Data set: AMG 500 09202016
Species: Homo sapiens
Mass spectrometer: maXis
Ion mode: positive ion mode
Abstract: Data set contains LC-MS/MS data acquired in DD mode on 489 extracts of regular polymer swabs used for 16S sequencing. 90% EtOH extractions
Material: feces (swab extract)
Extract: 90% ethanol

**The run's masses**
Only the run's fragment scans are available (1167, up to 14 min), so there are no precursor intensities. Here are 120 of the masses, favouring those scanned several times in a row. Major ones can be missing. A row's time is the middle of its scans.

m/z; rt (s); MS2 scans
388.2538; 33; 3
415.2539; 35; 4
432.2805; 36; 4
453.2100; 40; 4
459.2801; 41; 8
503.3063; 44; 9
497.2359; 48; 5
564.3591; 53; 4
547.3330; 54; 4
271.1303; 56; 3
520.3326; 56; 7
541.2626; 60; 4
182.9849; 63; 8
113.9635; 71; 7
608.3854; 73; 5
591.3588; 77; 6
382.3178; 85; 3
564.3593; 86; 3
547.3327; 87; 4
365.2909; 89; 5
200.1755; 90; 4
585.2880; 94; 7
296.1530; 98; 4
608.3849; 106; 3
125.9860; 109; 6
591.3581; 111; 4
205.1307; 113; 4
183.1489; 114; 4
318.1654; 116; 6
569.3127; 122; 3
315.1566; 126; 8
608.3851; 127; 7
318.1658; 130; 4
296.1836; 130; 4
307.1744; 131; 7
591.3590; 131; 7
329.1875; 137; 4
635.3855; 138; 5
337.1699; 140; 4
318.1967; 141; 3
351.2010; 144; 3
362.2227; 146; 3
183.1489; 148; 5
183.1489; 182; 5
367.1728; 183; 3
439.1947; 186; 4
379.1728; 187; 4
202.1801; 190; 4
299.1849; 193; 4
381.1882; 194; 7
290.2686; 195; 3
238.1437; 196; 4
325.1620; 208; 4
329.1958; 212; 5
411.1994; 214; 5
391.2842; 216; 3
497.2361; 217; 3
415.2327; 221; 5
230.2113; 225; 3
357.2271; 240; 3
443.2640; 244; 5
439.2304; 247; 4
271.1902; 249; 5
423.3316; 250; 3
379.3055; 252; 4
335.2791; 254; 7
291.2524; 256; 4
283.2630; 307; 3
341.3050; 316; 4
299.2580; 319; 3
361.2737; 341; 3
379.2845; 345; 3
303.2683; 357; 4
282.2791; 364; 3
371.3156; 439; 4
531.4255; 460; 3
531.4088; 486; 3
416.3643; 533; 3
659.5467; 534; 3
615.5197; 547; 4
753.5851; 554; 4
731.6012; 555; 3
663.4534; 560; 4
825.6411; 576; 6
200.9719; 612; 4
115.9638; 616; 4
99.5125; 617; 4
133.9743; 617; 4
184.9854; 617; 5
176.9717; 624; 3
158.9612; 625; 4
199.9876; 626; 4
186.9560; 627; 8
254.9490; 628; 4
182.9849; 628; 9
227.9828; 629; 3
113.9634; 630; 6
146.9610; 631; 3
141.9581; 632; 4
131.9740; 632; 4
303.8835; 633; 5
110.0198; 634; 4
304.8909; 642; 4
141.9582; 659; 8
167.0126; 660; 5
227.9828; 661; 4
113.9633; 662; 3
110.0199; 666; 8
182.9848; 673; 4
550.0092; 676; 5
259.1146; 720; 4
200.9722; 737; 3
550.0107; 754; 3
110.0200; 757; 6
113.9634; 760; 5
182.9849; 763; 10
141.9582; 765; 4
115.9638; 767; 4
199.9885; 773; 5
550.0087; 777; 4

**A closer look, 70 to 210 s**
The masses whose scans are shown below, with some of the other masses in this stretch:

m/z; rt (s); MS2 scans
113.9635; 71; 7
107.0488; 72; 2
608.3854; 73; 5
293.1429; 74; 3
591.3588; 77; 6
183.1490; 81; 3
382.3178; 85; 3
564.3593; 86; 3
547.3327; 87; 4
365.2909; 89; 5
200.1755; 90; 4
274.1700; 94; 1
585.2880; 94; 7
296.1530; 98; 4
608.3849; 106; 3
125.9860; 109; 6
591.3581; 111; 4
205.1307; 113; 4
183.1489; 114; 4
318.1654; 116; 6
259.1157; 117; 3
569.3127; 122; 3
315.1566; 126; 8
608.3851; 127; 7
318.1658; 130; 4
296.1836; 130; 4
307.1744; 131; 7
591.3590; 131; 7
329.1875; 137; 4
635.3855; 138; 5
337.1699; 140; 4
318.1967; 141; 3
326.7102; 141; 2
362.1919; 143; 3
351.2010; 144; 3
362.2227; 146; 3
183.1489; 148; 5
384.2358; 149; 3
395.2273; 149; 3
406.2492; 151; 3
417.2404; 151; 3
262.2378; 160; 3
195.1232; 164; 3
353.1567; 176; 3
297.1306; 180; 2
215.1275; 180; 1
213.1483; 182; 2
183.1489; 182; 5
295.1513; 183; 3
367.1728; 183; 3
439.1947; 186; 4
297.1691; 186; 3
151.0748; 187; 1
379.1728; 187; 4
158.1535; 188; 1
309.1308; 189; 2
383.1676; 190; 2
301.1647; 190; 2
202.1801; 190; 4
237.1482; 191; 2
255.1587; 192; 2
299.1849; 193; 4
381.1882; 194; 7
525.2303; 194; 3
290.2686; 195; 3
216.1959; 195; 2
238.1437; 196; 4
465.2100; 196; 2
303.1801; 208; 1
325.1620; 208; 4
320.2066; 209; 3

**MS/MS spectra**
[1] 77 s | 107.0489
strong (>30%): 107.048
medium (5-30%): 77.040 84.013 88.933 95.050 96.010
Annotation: Composition C7H7O+; not identified further.

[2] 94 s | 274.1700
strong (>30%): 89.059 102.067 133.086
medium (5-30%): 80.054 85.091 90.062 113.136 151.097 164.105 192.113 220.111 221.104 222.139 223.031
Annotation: Formula: undetermined. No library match.

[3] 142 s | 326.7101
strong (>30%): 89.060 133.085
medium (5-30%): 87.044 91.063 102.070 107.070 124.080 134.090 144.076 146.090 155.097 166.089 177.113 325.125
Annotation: Small ions: 107.070 C4H11O3+, 87.044 C4H7O2+. Formula: undetermined. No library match.

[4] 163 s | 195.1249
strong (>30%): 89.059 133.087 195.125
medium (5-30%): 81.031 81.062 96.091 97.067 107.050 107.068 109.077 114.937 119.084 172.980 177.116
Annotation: Formula: undetermined. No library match.

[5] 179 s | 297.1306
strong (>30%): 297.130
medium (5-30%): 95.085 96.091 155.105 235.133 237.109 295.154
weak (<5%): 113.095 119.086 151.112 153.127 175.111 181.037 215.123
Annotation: C13H22NaO6+; most likely C13H22O6 as [M+Na]+. No structure assigned. Confidence 0.94.
Annotated peaks:
- 297.130 C13H22NaO6+ precursor
- 237.109 C11H18NaO4+ (loss of C2H4O2)
- 175.111 C12H15O+
- 155.105 C9H15O2+ (loss of C4H7NaO4)
- 153.127 C10H17O+ (loss of C3H5NaO5)
- 151.112 C10H15O+ (loss of C3H7NaO5)
- 119.086 C9H11+
- 113.095 C7H13O+ (loss of C6H9NaO5)
- 95.085 C7H11+
Ranked candidates for C13H22O6 [M+Na]+:
- 2,2-bis(acetyloxymethyl)pentyl acetate, CCCC(COC(C)=O)(COC(C)=O)COC(C)=O (0.24)
- CCCCC(OC(C)=O)C(COC(C)=O)OC(C)=O (in silico) (0.04)
- 4,7-diacetyloxyheptyl acetate, CC(=O)OCCCC(CCCOC(C)=O)OC(C)=O (0.04)
- (3,5-diacetyloxy-2,4-dimethylpentyl) acetate, CC(=O)OCC(C)C(OC(C)=O)C(C)COC(C)=O (0.03)
- not listed (0.65)

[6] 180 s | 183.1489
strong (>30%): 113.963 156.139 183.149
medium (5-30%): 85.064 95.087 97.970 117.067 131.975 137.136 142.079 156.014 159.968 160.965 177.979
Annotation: Best ion formula, uncertain: C10H19N2O+.

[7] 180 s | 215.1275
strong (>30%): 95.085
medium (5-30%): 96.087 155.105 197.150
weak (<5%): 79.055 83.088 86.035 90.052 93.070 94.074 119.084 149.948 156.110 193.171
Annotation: C11H19O4+; most likely C11H18O4 as [M+H]+. No structure assigned. A better scan would help confirm this. Confidence 0.84.
Annotated peaks:
- 95.085 C7H11+ (loss of C4H8O4)
- 93.070 C7H9+ (loss of C4H10O4)

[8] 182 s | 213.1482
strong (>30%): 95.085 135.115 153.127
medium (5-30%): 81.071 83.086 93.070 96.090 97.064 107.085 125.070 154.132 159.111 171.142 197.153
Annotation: C12H21O3+; most likely C12H20O3 as [M+H]+. No structure assigned. A better scan would help confirm this. Confidence 0.73.
Annotated peaks:
- 153.127 C10H17O+ (loss of C2H4O2)
- 107.085 C8H11+ (loss of C4H10O3)
- 97.064 C6H9O+ (loss of C6H12O2)
- 95.085 C7H11+ (loss of C5H10O3)
- 93.070 C7H9+ (loss of C5H12O3)
- 83.086 C6H11+ (loss of C6H10O3)
Ranked candidates for C12H20O3 [M+H]+:
- 2-Acetoxy-1,8-cineole, (+)-endo-, CC(=O)OC1CC2CCC1(C)OC2(C)C (0.05)
- [(2S)-2-[(1R,4R)-4-methyl-2-oxocyclohexyl]propyl] acetate, CC(=O)OCC(C)C1CCC(C)CC1=O (0.04)
- CC(=O)OC1CC2(C)CCC1C(C)(C)O2 (0.03)
- not listed (0.88)

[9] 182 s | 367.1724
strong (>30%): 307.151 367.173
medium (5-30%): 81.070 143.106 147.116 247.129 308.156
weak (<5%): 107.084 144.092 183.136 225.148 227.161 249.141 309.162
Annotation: Best ion formula, uncertain: C17H28NaO7+. Confidence 0.88.
Annotated peaks:
- 367.173 C17H28NaO7+ precursor
- 307.151 C15H24NaO5+ (loss of C2H4O2)
- 247.129 C13H20NaO3+ (loss of C4H8O4)
- 227.161 C11H24NaO3+ (loss of C6H4O4)
- 225.148 C13H21O3+ (loss of C4H7NaO4)
- 183.136 C9H20NaO2+ (loss of C8H8O5)
- 147.116 C11H15+
- 143.106 C8H15O2+
- 81.070 C6H9+

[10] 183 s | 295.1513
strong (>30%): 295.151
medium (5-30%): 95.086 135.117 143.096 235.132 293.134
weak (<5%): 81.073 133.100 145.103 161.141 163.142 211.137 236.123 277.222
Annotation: Best ion formula, uncertain: C14H24NaO5+. Confidence 0.59.
Annotated peaks:
- 295.151 C14H24NaO5+ precursor
- 235.132 C14H19O3+
- 135.117 C10H15+ (loss of C4H9NaO5)
- 133.100 C10H13+
- 95.086 C7H11+

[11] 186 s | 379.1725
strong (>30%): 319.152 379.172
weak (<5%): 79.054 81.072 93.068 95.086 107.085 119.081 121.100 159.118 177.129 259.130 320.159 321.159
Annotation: Best ion formula, uncertain: C18H28NaO7+. Confidence 0.89.
Annotated peaks:
- 379.172 C18H28NaO7+ precursor
- 319.152 C16H24NaO5+ (loss of C2H4O2)
- 259.130 C14H20NaO3+ (loss of C4H8O4)
- 121.100 C9H13+
- 107.085 C8H11+
- 95.086 C7H11+
- 79.054 C6H7+

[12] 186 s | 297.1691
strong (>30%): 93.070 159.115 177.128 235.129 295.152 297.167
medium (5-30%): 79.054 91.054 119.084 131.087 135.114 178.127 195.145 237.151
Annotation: Best ion formula, uncertain: C16H25O5+.

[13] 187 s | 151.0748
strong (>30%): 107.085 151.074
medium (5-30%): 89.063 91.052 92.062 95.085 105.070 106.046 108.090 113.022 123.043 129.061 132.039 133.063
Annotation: C9H11O2+; most likely C9H10O2 as [M+H]+. No structure assigned. A better scan would help confirm this. Confidence 0.91.
Annotated peaks:
- 151.074 C9H11O2+ precursor
- 123.043 C7H7O2+ (loss of C2H4)
- 107.085 C8H11+ (loss of CO2)
- 105.070 C8H9+ (loss of CH2O2)
- 95.085 C7H11+ (loss of C2O2)
- 92.062 C7H8+•
Ranked candidates for C9H10O2 [M+H]+:
- 3,4-Dimethylbenzoic acid, Cc1ccc(C(=O)O)cc1C (0.09)
- 3,5-dimethylbenzoic acid, Cc1cc(C)cc(C(=O)O)c1 (0.05)
- not listed (0.86)

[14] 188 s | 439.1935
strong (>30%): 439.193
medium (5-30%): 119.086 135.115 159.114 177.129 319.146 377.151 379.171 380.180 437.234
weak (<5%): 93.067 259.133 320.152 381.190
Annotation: Best ion formula, uncertain: C20H32NaO9+. Confidence 0.83.
Annotated peaks:
- 439.193 C20H32NaO9+ precursor
- 381.190 C20H29O7+
- 380.180 C18H29NaO7+•
- 379.171 C18H28NaO7+ (loss of C2H4O2)
- 119.086 C9H11+

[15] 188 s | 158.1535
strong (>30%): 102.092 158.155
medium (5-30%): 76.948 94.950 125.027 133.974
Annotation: Composition C9H20NO+; not identified further. A better scan would help confirm this.

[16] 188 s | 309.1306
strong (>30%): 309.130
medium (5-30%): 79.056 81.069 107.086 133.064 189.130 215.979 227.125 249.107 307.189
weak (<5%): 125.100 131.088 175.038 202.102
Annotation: Best ion formula, uncertain: C14H22NaO6+.

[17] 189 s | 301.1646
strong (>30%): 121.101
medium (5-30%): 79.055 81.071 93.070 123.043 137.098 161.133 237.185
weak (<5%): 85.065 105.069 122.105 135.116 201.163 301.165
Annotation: C15H25O6+; most likely C15H24O6 as [M+H]+. No structure assigned. Confidence 0.85.
Annotated peaks:
- 301.165 C15H25O6+ precursor
- 161.133 C12H17+ (loss of C3H8O6)
- 135.116 C10H15+ (loss of C5H10O6)
- 123.043 C7H7O2+ (loss of C8H18O4)
- 121.101 C9H13+ (loss of C6H12O6)
- 93.070 C7H9+
- 81.071 C6H9+
- 79.055 C6H7+

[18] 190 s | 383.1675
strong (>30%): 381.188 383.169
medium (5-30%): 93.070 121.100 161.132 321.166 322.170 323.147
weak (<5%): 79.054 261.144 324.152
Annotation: C17H28NaO8+; most likely C17H28O8 as [M+Na]+. No structure assigned.

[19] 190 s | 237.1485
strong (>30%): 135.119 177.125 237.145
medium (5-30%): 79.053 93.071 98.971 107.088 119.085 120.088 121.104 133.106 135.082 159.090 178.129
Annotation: Small ions: 119.085 C9H11+, 79.053 C6H7+. Formula: undetermined. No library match.

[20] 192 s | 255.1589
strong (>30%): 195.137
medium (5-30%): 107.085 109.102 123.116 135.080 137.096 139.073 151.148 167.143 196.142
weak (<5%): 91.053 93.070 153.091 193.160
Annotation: C14H23O4+; most likely C14H22O4 as [M+H]+. No structure assigned. Confidence 0.87.
Annotated peaks:
- 195.137 C12H19O2+ (loss of C2H4O2)
- 167.143 C11H19O+ (loss of C3H4O3)
- 153.091 C9H13O2+ (loss of C5H10O2)
- 151.148 C11H19+ (loss of C3H4O4)
- 137.096 C9H13O+ (loss of C5H10O3)
- 135.080 C9H11O+ (loss of C5H12O3)
- 109.102 C8H13+ (loss of C6H10O4)
- 107.085 C8H11+ (loss of C6H12O4)
- 93.070 C7H9+ (loss of C7H14O4)

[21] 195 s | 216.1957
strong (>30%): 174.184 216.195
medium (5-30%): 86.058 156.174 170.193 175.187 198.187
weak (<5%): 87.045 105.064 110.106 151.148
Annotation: C12H26NO2+; most likely C12H25NO2 as [M+H]+. No structure assigned. A better scan would help confirm this. Confidence 0.92.
Annotated peaks:
- 216.195 C12H26NO2+ precursor
- 174.184 C10H24NO+ (loss of C2H2O)
- 156.174 C10H22N+ (loss of C2H4O2)
- 87.045 C4H7O2+ (loss of C8H19N)
Ranked candidates for C12H25NO2 [M+H]+:
- CC(=O)NCCCCCCCCCCO (in silico) (0.13)
- CCCCCCCCN(CCO)C(C)=O (in silico) (0.04)
- not listed (0.83)

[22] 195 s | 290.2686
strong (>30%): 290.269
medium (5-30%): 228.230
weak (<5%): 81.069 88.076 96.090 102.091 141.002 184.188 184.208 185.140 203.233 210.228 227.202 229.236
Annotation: Best ion formula, uncertain: C16H36NO3+.

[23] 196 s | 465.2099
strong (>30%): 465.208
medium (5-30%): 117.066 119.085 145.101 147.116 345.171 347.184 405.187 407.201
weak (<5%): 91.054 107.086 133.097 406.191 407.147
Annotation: Best ion formula, uncertain: C22H34NaO9+. Confidence 0.83.
Annotated peaks:
- 465.208 C22H34NaO9+ precursor
- 405.187 C20H30NaO7+ (loss of C2H4O2)
- 347.184 C20H27O5+
- 147.116 C11H15+
- 145.101 C11H13+
- 119.085 C9H11+
- 91.054 C7H7+

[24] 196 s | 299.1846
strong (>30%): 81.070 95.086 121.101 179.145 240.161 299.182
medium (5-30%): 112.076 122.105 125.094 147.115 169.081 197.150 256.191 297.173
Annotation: Small ions: 121.101 C9H13+, 95.086 C7H11+, 81.070 C6H9+. Formula: undetermined. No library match.

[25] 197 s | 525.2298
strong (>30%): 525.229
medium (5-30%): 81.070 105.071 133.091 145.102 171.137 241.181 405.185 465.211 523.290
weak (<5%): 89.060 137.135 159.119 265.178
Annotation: Best ion formula, uncertain: C24H38NaO11+. A better scan would help confirm this.

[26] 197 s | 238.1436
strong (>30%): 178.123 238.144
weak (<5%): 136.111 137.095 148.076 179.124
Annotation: C13H20NO3+; most likely C13H19NO3 as [M+H]+. No structure assigned. Confidence 0.85.
Annotated peaks:
- 238.144 C13H20NO3+ precursor
- 178.123 C11H16NO+ (loss of C2H4O2)
- 148.076 C9H10NO+ (loss of C4H10O2)
- 137.095 C9H13O+ (loss of C4H7NO2)
- 136.111 C9H14N+ (loss of C4H6O3)

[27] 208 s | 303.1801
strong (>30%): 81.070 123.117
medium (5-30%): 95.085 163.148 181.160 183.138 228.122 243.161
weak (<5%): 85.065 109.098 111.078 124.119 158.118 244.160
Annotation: C15H27O6+; most likely C15H26O6 as [M+H]+. No structure assigned. Confidence 0.88.
Annotated peaks:
- 183.138 C11H19O2+ (loss of C4H8O4)
- 163.148 C12H19+ (loss of C3H8O6)
- 123.117 C9H15+ (loss of C6H12O6)
- 95.085 C7H11+
- 81.070 C6H9+

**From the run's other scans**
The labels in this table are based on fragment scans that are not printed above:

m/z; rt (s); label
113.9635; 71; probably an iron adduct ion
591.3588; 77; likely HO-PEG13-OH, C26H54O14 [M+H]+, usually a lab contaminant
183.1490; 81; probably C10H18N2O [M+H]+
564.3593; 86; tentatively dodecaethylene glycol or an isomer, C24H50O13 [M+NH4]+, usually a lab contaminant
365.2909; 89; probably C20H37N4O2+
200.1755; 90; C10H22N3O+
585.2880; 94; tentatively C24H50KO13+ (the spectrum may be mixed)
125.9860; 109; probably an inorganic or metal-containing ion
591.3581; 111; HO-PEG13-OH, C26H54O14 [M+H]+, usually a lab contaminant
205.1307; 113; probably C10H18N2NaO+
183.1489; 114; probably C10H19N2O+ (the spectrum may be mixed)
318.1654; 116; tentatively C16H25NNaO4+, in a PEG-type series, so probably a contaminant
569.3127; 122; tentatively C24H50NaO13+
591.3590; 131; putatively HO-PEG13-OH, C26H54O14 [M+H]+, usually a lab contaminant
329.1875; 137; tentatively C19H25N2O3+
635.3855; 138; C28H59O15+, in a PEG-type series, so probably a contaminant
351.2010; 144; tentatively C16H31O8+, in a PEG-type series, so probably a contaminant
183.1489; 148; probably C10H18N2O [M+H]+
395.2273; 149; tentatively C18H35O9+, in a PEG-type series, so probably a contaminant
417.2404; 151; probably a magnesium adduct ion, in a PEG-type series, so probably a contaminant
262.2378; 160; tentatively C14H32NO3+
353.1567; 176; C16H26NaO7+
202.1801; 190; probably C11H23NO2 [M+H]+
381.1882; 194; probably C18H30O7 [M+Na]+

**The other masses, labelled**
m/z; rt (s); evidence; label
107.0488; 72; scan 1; probably C7H7O+
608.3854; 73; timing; probably [M+NH4]+ of the molecule that gives 591.3588 (likely HO-PEG13-OH), usually a lab contaminant
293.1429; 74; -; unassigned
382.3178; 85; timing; probably [2M+NH4]+ of the molecule that gives 183.1490 (C10H18N2O)
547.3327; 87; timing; probably [M+H]+ of the molecule that gives 564.3593 (tentatively dodecaethylene glycol or an isomer), usually a lab contaminant
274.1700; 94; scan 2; unassigned
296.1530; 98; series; probably an ethoxylated polymer, one of a series 44.026 Da apart in neutral mass
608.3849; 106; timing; probably [M+NH4]+ of the molecule that gives 591.3581 (HO-PEG13-OH), usually a lab contaminant
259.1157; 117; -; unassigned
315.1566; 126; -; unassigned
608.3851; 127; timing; probably [M+NH4]+ of the molecule that gives 591.3590 (putatively HO-PEG13-OH), usually a lab contaminant
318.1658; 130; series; probably an ethoxylated polymer, one of a series 44.026 Da apart in neutral mass
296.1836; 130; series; probably an ethoxylated polymer, one of a series 44.026 Da apart in neutral mass
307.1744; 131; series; probably an ethoxylated polymer, one of a series 44.026 Da apart in neutral mass
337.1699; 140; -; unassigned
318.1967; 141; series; probably an ethoxylated polymer, one of a series 44.026 Da apart in neutral mass
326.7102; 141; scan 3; unassigned
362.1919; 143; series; probably an ethoxylated polymer, one of a series 44.026 Da apart in neutral mass
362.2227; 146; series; probably an ethoxylated polymer, one of a series 44.026 Da apart in neutral mass
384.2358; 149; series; probably an ethoxylated polymer, one of a series 44.026 Da apart in neutral mass
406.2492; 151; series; probably an ethoxylated polymer, one of a series 44.026 Da apart in neutral mass
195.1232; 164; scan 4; unassigned
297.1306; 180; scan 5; probably C13H22O6 [M+Na]+
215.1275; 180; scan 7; probably C11H18O4 [M+H]+
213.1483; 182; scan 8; probably C12H20O3 [M+H]+
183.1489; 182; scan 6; tentatively C10H19N2O+
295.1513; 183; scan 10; tentatively C14H24NaO5+
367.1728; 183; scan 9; tentatively C17H28NaO7+
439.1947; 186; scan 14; tentatively C20H32NaO9+
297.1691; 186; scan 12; tentatively C16H25O5+
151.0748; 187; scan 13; probably C9H10O2 [M+H]+
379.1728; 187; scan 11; tentatively C18H28NaO7+
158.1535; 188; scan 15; probably C9H20NO+
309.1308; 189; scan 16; tentatively C14H22NaO6+
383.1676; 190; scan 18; probably C17H28O8 [M+Na]+
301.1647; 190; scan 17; probably C15H24O6 [M+H]+
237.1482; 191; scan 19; unassigned
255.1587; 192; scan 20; probably C14H22O4 [M+H]+
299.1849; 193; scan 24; unassigned
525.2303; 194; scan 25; tentatively C24H38NaO11+
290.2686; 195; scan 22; tentatively C16H36NO3+
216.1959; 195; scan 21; probably C12H25NO2 [M+H]+
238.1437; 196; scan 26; probably C13H19NO3 [M+H]+
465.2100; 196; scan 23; tentatively C22H34NaO9+
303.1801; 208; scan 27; probably C15H26O6 [M+H]+
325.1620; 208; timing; probably [M+Na]+ of the molecule that gives 303.1801 (C15H26O6)
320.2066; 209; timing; probably [M+NH4]+ of the molecule that gives 303.1801 (C15H26O6)

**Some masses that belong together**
- At 77 s, 2 masses probably come from one molecule, likely HO-PEG13-OH (C26H54O14), usually a lab contaminant: 591.3588 [M+H]+ and 608.3854 [M+NH4]+.
- At 81 s, 2 masses probably come from one molecule, C10H18N2O: 183.1490 [M+H]+ and 382.3178 [2M+NH4]+.
- At 86 s, 2 masses probably come from one molecule, tentatively dodecaethylene glycol or an isomer (C24H50O13), usually a lab contaminant: 564.3593 [M+NH4]+ and 547.3327 [M+H]+.
- At 111 s, 2 masses probably come from one molecule, HO-PEG13-OH (C26H54O14), usually a lab contaminant: 591.3581 [M+H]+ and 608.3849 [M+NH4]+.
- At 131 s, 2 masses probably come from one molecule, putatively HO-PEG13-OH (C26H54O14), usually a lab contaminant: 591.3590 [M+H]+ and 608.3851 [M+NH4]+.
- At 208 s, 3 masses probably come from one molecule, C15H26O6: 303.1801 [M+H]+, 325.1620 [M+Na]+ and 320.2066 [M+NH4]+.